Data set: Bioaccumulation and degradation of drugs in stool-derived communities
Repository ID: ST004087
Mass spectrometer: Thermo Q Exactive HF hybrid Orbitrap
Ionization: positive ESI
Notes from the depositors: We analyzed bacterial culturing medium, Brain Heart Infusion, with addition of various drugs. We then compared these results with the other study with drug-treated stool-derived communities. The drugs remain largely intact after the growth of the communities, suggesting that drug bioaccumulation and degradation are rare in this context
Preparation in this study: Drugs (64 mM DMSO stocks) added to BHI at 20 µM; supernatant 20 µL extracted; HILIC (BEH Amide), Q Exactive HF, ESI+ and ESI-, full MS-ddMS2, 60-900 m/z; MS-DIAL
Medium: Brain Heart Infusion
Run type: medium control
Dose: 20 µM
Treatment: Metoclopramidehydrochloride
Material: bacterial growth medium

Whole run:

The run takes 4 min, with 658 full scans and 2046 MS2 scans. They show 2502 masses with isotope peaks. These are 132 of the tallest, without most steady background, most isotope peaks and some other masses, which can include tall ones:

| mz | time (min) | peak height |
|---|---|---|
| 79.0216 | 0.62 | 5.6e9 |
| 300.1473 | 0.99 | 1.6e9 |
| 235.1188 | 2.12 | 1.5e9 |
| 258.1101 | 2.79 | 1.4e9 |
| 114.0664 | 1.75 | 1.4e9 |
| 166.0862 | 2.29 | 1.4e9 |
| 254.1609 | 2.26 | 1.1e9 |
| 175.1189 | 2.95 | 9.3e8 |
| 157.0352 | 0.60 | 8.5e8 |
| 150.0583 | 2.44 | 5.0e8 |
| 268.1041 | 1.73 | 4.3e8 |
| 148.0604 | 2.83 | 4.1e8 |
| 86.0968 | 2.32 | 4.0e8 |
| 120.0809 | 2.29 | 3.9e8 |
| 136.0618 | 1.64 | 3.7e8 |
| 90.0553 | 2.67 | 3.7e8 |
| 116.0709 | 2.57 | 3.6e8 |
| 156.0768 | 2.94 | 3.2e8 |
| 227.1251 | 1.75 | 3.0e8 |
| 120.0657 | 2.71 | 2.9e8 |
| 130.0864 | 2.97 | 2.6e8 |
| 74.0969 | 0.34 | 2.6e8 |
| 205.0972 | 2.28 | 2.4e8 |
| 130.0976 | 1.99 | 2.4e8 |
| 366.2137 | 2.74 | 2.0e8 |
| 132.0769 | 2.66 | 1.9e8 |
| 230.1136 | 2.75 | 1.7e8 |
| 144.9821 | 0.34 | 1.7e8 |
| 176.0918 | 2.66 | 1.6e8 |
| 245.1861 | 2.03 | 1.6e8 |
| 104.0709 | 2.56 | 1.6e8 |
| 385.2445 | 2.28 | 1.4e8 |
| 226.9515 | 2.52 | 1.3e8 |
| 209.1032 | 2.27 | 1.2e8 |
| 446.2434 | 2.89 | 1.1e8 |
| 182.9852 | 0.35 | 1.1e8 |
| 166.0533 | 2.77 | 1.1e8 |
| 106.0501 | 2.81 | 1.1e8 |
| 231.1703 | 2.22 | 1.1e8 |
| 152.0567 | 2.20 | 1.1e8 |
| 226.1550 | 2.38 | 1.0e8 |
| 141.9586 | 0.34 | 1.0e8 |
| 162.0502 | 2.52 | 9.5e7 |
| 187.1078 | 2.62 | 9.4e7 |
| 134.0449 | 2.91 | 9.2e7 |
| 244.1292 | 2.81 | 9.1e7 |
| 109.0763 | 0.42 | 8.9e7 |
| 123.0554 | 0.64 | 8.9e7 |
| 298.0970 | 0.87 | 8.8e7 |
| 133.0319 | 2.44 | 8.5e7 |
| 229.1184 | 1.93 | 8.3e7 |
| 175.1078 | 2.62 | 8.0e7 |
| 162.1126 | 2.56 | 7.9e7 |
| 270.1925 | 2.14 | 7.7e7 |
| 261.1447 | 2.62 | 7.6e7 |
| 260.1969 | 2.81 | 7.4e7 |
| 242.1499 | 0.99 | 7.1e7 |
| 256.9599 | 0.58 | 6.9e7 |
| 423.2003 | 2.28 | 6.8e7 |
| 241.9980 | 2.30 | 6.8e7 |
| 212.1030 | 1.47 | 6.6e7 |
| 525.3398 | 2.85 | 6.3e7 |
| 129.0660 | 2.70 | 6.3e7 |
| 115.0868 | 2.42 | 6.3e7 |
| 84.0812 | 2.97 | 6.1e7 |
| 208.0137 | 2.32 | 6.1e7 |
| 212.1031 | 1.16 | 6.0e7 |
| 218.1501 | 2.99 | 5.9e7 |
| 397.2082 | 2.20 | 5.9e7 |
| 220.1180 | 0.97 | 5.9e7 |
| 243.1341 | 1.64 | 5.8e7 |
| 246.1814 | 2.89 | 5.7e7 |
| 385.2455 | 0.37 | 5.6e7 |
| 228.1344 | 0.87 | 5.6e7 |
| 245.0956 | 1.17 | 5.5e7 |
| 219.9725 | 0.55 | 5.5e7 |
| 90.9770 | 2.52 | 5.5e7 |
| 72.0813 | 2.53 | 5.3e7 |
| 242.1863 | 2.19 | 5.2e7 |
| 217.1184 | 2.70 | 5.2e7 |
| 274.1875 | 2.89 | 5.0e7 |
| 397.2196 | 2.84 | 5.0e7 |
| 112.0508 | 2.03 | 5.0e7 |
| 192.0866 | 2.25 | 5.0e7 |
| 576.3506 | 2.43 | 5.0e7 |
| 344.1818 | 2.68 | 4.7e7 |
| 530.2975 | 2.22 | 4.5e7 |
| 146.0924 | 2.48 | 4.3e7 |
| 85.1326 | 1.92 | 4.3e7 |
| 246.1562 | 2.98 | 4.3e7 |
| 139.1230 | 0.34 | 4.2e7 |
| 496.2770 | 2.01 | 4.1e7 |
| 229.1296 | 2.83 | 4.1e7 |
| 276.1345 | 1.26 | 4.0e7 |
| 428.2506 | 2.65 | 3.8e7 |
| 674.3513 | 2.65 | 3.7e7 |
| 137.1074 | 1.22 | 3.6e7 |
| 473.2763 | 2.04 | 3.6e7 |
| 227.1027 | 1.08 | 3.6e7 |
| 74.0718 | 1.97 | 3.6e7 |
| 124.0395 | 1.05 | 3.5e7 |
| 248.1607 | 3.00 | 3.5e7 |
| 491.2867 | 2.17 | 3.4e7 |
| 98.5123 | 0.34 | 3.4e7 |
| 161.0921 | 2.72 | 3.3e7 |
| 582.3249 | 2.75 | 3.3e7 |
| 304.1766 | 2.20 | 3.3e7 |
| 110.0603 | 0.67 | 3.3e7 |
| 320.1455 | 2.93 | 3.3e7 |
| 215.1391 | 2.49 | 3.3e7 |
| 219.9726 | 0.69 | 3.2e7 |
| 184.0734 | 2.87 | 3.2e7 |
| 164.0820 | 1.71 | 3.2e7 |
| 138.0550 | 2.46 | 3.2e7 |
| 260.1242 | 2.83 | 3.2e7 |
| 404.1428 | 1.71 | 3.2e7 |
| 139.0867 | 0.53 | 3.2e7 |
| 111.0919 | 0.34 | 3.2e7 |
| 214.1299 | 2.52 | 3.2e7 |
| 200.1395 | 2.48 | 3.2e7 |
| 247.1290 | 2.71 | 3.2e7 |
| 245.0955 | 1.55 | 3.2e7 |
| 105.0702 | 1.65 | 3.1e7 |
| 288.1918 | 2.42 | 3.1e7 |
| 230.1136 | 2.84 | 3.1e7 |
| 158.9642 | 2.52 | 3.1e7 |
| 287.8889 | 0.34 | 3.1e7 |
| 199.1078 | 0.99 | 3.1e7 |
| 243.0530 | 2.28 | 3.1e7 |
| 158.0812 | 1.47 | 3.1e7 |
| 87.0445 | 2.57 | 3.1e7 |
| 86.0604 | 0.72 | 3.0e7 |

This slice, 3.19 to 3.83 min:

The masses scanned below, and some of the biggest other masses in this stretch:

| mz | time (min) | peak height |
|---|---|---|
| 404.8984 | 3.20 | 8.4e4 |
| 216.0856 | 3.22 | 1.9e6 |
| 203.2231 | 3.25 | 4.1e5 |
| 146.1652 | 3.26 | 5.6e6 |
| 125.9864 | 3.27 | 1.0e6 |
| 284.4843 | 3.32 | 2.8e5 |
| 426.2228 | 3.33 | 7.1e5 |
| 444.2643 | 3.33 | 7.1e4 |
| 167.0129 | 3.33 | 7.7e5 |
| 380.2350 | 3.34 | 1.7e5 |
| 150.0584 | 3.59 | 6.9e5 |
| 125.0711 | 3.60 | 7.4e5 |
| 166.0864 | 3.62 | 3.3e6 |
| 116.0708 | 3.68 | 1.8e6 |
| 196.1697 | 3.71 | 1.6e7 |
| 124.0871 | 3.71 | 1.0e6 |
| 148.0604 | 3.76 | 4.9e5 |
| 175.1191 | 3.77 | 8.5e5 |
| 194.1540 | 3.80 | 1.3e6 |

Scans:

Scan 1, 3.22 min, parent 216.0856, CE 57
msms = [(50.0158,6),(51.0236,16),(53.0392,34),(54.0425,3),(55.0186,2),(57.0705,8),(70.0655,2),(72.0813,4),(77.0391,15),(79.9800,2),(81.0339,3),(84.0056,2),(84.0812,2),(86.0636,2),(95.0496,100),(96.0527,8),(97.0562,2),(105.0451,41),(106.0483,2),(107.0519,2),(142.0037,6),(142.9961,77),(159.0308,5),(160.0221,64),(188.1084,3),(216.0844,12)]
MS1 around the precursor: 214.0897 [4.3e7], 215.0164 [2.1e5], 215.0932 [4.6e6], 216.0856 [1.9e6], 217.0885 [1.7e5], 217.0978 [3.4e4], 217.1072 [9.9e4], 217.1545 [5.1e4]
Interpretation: Losses from the precursor: C4H8 to 160.0221. By mass alone: 105.0451 C6H5N2+, 95.0496 C6H7O+, 77.0391 C6H5+, 57.0705 C4H9+. No confident formula. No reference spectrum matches.

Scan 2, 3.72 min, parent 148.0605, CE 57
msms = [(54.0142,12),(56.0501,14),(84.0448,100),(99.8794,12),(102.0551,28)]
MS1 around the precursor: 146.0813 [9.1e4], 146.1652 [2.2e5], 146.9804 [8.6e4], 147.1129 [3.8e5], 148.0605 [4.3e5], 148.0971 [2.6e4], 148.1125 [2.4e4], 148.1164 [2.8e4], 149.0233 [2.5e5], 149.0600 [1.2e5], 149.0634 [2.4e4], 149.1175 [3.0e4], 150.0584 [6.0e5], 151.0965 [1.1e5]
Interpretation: Likely formula C5H9NO4 ([M+H]+, ion C5H10NO4+). Class: Carboxylic acids and derivatives.
Possible structures for C5H9NO4 [M+H]+ (probability):
- glutamic acid, NC(CCC(=O)O)C(=O)O, p=41%
- threo-beta-Methylaspartic acid, CC(C(=O)O)C(N)C(=O)O, p=4%
- not listed, p=55%
Peaks:
- 56.0501 C3H6N+ loss of C2H4O4
- 84.0448 C4H6NO+ loss of CH2O2 + H2O
- 102.0551 C4H8NO2+ loss of CH2O2

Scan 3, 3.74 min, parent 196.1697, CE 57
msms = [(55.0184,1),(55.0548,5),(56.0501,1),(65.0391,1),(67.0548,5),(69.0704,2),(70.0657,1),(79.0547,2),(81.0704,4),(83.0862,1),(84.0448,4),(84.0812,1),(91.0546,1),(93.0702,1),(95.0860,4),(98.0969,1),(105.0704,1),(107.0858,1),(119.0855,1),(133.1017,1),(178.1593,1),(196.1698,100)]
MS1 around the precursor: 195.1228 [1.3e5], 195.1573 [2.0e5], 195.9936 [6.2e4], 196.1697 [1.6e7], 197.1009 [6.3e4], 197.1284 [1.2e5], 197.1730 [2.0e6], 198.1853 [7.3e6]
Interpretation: Likely formula C12H21NO ([M+H]+, ion C12H22NO+).
Possible structures for C12H21NO [M+H]+ (probability):
- 5-[(E)-oct-1-enyl]pyrrolidin-2-one, CCCCCCC=CC1CCC(=O)N1, p=16%
- not listed, p=84%
Peaks:
- 55.0184 C3H3O+
- 55.0548 C4H7+
- 56.0501 C3H6N+
- 65.0391 C5H5+
- 67.0548 C5H7+
- 69.0704 C5H9+
- 70.0657 C4H8N+
- 79.0547 C6H7+
- 81.0704 C6H9+
- 83.0862 C6H11+
- 84.0448 C4H6NO+
- 84.0812 C5H10N+
- 91.0546 C7H7+
- 93.0702 C7H9+
- 95.0860 C7H11+
- 98.0969 C6H12N+ loss of C6H10O
- 105.0704 C8H9+
- 107.0858 C8H11+ loss of C4H11NO
- 119.0855 C9H11+
- 133.1017 C10H13+
- 178.1593 C12H20N+ loss of H2O
- 196.1698 C12H22NO+ (precursor)

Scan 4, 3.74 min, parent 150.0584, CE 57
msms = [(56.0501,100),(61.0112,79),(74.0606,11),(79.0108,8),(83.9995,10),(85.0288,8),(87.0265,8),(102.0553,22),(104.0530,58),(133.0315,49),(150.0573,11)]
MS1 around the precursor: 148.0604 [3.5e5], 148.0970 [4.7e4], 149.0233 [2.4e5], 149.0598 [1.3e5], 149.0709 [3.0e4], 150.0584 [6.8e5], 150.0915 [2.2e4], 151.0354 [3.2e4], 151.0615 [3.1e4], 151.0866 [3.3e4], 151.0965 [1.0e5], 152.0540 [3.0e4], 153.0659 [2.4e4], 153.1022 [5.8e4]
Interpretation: [M+H]+ of Methionine (C5H11NO2S); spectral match. CSCCC(N)C(=O)O. Belongs to Carboxylic acids and derivatives.
Peaks:
- 56.0501 C3H6N+ loss of C2H6O2S
- 61.0112 C2H5S+ loss of C3H7NO2
- 74.0606 C3H8NO+ loss of C2H4OS
- 85.0288 C4H5O2+
- 87.0265 C4H7S+ loss of CH5NO2
- 102.0553 C4H8NO2+ loss of CH4S
- 104.0530 C4H10NS+ loss of CH2O2
- 133.0315 C5H9O2S+ loss of NH3
- 150.0573 C5H12NO2S+ (precursor)

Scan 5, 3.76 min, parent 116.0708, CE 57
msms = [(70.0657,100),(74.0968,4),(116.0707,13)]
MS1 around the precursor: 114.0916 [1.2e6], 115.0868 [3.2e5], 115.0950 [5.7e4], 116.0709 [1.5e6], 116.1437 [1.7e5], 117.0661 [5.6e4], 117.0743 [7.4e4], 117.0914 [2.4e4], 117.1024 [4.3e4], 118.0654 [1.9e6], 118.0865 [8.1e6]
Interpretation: The ion is C5H10NO2+. Class: Carboxylic acids and derivatives. May be an in-source fragment.
Peaks:
- 70.0657 C4H8N+ loss of CH2O2
- 116.0707 C5H10NO2+ (precursor)

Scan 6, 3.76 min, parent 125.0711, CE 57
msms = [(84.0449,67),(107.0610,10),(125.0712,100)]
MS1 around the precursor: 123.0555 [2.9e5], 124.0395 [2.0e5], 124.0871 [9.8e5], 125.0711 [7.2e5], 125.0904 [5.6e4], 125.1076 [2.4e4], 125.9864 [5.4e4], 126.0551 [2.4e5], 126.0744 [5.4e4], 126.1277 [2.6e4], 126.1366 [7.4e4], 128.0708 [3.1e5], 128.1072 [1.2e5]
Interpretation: The ion is C6H9N2O+. Class: Diazines.
Peaks:
- 84.0449 C4H6NO+ loss of C2H3N
- 107.0610 C6H7N2+ loss of H2O
- 125.0712 C6H9N2O+ (precursor)

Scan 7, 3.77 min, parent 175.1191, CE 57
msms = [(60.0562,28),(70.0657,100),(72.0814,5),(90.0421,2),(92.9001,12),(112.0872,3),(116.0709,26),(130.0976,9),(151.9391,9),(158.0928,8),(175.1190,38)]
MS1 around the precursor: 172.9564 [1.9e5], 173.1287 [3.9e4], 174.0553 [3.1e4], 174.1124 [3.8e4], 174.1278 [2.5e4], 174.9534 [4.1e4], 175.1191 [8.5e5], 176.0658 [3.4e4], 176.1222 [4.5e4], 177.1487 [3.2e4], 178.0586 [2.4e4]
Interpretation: [M+H]+ of Arginine (C6H14N4O2); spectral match. N=C(N)NCCCC(N)C(=O)O. Compound class: Organic acids and derivatives / Carboxylic acids and derivatives.
Peaks:
- 70.0657 C4H8N+
- 72.0814 C4H10N+
- 112.0872 C5H10N3+ loss of CH5NO2
- 116.0709 C5H10NO2+ from *CCCC(N)C(=O)O
- 130.0976 C5H12N3O+ loss of CH3NO
- 158.0928 C6H12N3O2+ loss of NH3
- 175.1190 C6H15N4O2+ (precursor)

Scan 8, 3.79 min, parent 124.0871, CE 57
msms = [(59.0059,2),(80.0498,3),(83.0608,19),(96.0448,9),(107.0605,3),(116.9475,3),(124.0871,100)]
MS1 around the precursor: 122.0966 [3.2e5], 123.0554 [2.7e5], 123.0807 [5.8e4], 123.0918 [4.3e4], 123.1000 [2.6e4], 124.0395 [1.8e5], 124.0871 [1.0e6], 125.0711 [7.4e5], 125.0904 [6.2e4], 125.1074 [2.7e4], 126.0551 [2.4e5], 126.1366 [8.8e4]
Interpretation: The ion is C6H10N3+.
Peaks:
- 80.0498 C5H6N+ loss of CH4N2
- 83.0608 C4H7N2+ loss of C2H3N
- 107.0605 C6H7N2+ loss of NH3
- 124.0871 C6H10N3+ (precursor)

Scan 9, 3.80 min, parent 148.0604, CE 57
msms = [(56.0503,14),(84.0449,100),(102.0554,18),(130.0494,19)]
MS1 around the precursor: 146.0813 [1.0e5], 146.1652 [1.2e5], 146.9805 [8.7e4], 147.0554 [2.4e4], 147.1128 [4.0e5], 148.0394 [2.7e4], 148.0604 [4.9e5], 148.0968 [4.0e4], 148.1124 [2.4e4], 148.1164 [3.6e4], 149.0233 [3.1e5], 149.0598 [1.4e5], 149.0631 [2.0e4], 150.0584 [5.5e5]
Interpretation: C5H9NO4, seen as [M+H]+; assigned to glutamic acid, NC(CCC(=O)O)C(=O)O. Class: Carboxylic acids and derivatives.
Possible structures for C5H9NO4 [M+H]+ (probability):
- glutamic acid, NC(CCC(=O)O)C(=O)O, p=93%
- not listed, p=7%
Peaks:
- 56.0503 C3H6N+ loss of C2H4O4
- 84.0449 C4H6NO+ loss of CH2O2 + H2O
- 102.0554 C4H8NO2+ loss of CH2O2
- 130.0494 C5H8NO3+ loss of H2O

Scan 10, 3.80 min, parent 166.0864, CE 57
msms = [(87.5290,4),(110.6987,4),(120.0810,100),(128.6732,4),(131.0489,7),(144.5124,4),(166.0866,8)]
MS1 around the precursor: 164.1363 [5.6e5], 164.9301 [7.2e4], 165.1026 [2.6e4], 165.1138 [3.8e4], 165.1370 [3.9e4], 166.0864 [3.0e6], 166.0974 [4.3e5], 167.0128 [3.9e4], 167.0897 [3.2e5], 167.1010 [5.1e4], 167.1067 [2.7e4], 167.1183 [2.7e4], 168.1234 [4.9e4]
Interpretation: Likely formula C9H11NO2 ([M+H]+, ion C9H12NO2+). A better scan would help confirm this.
Possible structures for C9H11NO2 [M+H]+ (probability):
- Phenylalanine, NC(Cc1ccccc1)C(=O)O, p=31%
- not listed, p=69%
Peaks:
- 120.0810 C8H10N+ loss of CH2O2
- 131.0489 C9H7O+ loss of H2O + NH3
- 166.0866 C9H12NO2+ (precursor)

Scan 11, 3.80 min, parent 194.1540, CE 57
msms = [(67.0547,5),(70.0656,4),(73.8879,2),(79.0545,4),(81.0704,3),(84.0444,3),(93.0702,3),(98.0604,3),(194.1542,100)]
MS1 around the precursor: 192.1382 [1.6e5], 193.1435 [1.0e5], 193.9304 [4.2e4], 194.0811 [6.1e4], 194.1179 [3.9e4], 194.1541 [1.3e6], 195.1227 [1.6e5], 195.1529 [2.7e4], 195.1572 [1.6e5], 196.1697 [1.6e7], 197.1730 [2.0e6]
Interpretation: Likely formula C12H19NO ([M+H]+, ion C12H20NO+).
Peaks:
- 67.0547 C5H7+
- 70.0656 C4H8N+
- 79.0545 C6H7+
- 81.0704 C6H9+
- 84.0444 C4H6NO+
- 93.0702 C7H9+
- 98.0604 C5H8NO+ loss of C7H12
- 194.1542 C12H20NO+ (precursor)

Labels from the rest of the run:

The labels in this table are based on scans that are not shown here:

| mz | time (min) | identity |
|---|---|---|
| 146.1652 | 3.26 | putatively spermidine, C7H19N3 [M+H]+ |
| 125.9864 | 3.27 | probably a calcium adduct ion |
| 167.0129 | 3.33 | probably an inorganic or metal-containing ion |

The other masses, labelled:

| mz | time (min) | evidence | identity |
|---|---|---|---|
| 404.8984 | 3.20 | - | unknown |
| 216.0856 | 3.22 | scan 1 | unknown |
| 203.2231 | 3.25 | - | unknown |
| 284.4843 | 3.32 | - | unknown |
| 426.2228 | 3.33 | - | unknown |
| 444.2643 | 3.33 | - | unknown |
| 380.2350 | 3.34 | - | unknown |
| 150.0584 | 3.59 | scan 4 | putatively Methionine, C5H11NO2S [M+H]+ |
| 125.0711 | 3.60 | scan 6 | C6H9N2O+ |
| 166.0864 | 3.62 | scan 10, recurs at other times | probably C9H11NO2 [M+H]+ (perhaps background, or a peak's tail) |
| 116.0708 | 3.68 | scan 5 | C5H10NO2+ |
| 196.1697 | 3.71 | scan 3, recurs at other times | probably C12H21NO [M+H]+ (perhaps background, or a peak's tail) |
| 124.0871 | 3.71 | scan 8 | C6H10N3+ |
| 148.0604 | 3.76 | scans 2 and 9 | glutamic acid, C5H9NO4 [M+H]+ |
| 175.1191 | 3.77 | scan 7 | putatively Arginine, C6H14N4O2 [M+H]+ |
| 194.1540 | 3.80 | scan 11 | probably C12H19NO [M+H]+ |